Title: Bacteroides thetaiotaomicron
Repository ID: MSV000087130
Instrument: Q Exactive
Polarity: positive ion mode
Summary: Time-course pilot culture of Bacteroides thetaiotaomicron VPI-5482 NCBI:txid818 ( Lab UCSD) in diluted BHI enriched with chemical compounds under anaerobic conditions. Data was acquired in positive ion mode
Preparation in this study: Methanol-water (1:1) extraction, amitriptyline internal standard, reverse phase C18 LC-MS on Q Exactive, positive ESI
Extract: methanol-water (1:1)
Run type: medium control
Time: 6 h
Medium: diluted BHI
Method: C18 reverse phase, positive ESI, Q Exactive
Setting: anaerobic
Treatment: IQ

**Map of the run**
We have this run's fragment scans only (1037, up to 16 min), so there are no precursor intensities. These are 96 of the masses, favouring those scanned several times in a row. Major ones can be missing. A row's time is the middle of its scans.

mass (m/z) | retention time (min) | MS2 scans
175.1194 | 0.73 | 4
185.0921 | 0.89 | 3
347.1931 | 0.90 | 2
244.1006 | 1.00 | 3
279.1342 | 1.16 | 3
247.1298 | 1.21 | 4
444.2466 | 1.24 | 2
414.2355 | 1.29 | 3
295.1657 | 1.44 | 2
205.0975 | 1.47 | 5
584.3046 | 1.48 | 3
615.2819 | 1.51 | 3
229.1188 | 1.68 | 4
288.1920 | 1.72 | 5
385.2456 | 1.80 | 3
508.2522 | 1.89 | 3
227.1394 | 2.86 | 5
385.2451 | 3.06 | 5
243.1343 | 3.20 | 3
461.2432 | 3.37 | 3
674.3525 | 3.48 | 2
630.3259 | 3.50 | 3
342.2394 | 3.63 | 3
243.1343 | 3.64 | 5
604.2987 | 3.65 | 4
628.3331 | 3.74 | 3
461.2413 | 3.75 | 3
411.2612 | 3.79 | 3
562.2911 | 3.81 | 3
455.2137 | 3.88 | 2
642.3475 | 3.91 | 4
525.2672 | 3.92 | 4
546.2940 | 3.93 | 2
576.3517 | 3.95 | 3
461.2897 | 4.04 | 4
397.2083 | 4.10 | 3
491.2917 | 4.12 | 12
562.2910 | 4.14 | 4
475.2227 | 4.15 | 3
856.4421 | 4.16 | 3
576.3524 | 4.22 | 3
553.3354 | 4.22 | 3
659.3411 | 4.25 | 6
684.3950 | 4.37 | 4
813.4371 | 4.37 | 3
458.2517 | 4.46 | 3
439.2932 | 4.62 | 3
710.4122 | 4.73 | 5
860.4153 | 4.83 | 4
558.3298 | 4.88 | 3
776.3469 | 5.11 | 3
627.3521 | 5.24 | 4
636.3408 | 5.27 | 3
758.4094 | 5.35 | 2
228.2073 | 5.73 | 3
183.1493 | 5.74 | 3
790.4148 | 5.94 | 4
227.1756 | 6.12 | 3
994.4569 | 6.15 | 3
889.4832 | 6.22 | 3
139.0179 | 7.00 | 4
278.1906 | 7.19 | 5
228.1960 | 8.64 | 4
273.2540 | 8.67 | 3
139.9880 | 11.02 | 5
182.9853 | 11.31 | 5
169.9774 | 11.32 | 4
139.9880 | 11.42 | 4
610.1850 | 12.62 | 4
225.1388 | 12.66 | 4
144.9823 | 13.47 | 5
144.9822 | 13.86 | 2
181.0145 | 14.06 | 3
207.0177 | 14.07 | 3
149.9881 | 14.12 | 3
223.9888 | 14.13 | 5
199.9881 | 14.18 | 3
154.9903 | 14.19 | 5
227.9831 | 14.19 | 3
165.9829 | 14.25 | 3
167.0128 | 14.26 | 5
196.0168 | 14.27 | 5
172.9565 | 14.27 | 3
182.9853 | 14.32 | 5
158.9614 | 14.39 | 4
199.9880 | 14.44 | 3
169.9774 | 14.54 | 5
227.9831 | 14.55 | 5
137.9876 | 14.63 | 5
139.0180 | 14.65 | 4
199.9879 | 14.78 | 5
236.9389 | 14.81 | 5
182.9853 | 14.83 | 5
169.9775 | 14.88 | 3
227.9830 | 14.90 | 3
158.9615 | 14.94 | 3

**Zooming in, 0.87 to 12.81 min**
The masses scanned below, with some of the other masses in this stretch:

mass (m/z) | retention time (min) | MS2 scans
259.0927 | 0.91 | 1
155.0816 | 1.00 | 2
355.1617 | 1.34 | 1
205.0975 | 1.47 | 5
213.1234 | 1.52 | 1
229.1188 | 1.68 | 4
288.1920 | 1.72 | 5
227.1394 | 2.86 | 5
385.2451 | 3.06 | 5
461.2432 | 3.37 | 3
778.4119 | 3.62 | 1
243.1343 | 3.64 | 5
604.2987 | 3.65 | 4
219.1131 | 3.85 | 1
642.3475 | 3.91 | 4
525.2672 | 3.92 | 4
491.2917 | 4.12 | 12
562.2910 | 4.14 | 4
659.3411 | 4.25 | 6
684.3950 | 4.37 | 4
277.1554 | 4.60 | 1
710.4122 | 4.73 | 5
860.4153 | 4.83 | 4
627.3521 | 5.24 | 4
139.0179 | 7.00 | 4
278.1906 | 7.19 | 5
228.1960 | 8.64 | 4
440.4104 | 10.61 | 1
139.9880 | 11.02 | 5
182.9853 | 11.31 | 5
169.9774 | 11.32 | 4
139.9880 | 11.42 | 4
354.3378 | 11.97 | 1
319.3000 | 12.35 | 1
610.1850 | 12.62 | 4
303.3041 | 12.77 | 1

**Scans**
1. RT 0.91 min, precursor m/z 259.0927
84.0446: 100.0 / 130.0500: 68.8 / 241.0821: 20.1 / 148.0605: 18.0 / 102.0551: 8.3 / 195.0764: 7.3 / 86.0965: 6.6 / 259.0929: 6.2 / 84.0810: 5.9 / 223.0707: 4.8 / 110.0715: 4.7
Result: Fragment formulas: 241.0821 C10H13N2O5+, 130.0500 C5H8NO3+, 84.0446 C4H6NO+. Ion formula C10H15N2O6+; adduct and structure open. (p = 1.00) Class: Carboxylic acids and derivatives.

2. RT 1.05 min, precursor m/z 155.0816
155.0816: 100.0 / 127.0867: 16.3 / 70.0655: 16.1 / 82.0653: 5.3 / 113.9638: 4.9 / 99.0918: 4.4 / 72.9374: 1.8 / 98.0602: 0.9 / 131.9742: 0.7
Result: Fragment formulas: 127.0867 C6H11N2O+, 82.0653 C5H8N+, 70.0655 C4H8N+. Ion formula C7H11N2O2+; adduct and structure open. Possibly formed in the source. (p = 1.00)

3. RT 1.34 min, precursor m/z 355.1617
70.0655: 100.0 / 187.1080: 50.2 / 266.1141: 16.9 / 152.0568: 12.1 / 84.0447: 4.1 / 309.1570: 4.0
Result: Assigned product ions: 187.1080 C8H15N2O3+, 70.0655 C4H8N+. C15H23N4O6+; most likely C15H22N4O6 as [M+H]+. No structure assigned. (p = 0.98).
Candidates for C15H22N4O6 [M+H]+, with the chance of each: 0.21 CC(NC(=O)C1CCCN1C(=O)CNC(=O)C1CCC(=O)N1)C(=O)O (in silico); 0.79 none of these

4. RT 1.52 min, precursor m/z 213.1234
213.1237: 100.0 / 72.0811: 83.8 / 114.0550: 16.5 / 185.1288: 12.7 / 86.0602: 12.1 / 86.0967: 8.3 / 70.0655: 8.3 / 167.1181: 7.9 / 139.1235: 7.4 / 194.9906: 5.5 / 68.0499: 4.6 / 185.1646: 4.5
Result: Assigned product ions: 185.1288 C9H17N2O2+, 114.0550 C5H8NO2+, 72.0811 C4H10N+. Ion formula C10H17N2O3+; adduct and structure open. (p = 1.00)

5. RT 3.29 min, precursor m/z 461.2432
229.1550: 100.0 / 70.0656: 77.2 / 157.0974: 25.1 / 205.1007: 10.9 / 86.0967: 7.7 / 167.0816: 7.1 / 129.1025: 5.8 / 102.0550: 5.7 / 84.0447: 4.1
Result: Fragment formulas: 229.1550 C11H21N2O3+, 157.0974 C7H13N2O2+, 86.0967 C5H12N+, 70.0656 C4H8N+. Ion formula C20H37N4O6S+; adduct and structure open. (p = 1.00) Class: Carboxylic acids and derivatives.

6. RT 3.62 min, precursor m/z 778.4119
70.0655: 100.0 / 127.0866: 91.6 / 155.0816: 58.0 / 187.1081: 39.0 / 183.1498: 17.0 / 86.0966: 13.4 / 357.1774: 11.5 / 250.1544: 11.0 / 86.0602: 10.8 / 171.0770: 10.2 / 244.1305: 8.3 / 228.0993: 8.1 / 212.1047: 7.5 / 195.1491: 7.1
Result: Assigned ions: 127.0866 C6H11N2O+, 70.0655 C4H8N+. Ion formula C35H56N9O11+; adduct and structure open. (p = 0.90)

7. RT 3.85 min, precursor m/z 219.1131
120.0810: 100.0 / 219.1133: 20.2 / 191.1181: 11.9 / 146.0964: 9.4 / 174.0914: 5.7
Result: Assigned ions: 191.1181 C11H15N2O+, 146.0964 C10H12N+, 120.0810 C8H10N+. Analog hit: Prolylyphenylalanine | O=C(O)C(Cc1ccccc1)N=C(O)C1CCCN1 | [M+H-H2O]+ | delta -26.0157 | -C2H2. That gives C12H15N2O2+. The scaffold is a hypothesis.

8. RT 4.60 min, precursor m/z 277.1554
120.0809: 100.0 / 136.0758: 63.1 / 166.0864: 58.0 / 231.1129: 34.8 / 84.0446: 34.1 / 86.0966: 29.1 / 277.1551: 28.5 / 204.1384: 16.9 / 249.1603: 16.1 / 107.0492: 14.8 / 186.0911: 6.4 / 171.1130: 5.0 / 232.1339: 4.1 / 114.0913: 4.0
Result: Fragment formulas: 231.1129 C13H15N2O2+, 166.0864 C9H12NO2+, 136.0758 C8H10NO+, 120.0809 C8H10N+. Ion formula C15H21N2O3+; adduct and structure open. (p = 1.00).
Candidates, with the chance of each: 0.22 Cyclo(Tyr-Leu), CC(C)CC1NC(=O)C(Cc2ccc(O)cc2)NC1=O as [M+H]+; 0.21 CCC(C)C1NC(=O)C(Cc2ccc(O)cc2)NC1=O as [M+H]+; 0.03 H-Leu-Tyr-OH, CC(C)CC(N)C(=O)NC(Cc1ccc(O)cc1)C(=O)O as [M+H-H2O]+; 0.54 none of these

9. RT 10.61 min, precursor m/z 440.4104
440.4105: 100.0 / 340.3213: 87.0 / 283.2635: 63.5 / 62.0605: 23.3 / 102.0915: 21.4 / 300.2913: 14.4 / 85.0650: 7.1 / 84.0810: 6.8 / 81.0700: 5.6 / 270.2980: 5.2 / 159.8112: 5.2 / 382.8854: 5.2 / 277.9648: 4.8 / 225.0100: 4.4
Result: Assigned ions: 340.3213 C21H42NO2+, 283.2635 C18H35O2+, 62.0605 C2H8NO+. C27H54NO3+; most likely C27H53NO3 as [M+H]+. No structure assigned. (p = 0.97).
Candidates for C27H53NO3 [M+H]+, with the chance of each: 0.20 CCCCCCCCCCCCCCCC(=O)OCCN1C(C)(C)CC(O)CC1(C)C (in silico); 0.80 none of these

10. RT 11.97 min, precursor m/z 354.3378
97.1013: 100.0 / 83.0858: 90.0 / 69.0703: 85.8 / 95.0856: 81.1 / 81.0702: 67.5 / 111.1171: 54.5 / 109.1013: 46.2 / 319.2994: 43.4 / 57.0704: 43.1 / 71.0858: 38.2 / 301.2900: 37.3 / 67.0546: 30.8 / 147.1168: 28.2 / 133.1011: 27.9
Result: Fragments: 97.1013 C7H13+, 83.0858 C6H11+, 69.0703 C5H9+. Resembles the [M+H]+ spectrum of FA 22:1 amide (m/z 338.3417); the precursor differs by +O. Ion C22H44NO2+, neutral C22H43NO2. Treat the relationship as a lead only.

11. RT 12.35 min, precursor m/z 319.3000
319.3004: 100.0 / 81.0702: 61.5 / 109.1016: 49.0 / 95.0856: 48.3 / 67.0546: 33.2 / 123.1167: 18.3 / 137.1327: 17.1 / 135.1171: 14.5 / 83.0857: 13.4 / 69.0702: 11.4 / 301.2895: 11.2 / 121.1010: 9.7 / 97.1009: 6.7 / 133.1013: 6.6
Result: Assigned ions: 137.1327 C10H17+, 123.1167 C9H15+, 109.1016 C8H13+, 95.0856 C7H11+, 81.0702 C6H9+, 67.0546 C5H7+. Ion formula C22H39O+; adduct and structure open. (p = 1.00)

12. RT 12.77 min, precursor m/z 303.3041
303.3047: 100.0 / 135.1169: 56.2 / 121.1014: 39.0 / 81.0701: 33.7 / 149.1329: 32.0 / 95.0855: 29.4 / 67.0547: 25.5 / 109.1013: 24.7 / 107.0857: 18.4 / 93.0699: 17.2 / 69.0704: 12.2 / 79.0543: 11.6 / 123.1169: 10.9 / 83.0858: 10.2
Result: Fragment formulas: 135.1169 C10H15+, 121.1014 C9H13+. Ion formula C22H39+; adduct and structure open. Possibly formed in the source. (p = 0.98)

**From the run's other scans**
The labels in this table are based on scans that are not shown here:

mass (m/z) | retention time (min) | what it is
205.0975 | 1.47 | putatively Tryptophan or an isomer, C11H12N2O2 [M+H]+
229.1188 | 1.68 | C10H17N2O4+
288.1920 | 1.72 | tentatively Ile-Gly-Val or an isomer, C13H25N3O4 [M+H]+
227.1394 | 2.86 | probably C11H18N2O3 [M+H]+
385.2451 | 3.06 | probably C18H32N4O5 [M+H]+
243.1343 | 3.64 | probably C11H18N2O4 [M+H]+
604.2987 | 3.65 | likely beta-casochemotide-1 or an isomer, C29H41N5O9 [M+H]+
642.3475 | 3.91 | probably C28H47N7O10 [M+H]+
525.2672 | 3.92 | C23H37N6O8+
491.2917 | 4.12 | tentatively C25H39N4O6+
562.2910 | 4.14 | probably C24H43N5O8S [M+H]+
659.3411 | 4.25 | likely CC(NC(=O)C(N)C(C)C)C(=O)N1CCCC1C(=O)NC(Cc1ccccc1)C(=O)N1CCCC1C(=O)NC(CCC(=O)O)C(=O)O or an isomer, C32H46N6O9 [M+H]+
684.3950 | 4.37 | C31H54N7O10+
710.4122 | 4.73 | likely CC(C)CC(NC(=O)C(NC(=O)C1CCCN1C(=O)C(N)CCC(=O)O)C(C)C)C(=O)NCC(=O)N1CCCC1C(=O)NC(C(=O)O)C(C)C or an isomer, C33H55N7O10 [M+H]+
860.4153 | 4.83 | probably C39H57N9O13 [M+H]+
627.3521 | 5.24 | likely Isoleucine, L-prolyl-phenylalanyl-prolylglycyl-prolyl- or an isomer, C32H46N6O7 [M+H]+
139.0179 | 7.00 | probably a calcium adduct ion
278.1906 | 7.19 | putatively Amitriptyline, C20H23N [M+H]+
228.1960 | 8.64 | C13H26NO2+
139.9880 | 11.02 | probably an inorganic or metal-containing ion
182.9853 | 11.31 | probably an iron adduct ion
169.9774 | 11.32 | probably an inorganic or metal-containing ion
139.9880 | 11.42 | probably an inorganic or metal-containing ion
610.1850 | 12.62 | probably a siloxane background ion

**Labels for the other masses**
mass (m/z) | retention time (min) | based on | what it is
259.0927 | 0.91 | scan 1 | C10H15N2O6+
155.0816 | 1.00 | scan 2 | C7H11N2O2+
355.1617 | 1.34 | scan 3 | probably C15H22N4O6 [M+H]+
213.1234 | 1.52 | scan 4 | C10H17N2O3+
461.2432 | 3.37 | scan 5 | C20H37N4O6S+
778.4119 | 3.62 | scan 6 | C35H56N9O11+
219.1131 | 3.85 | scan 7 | C12H15N2O2+
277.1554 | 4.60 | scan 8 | C15H21N2O3+
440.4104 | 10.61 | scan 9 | probably C27H53NO3 [M+H]+
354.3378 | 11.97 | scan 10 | probably C22H43NO2 [M+H]+
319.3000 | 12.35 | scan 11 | C22H39O+
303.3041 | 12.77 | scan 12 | C22H39+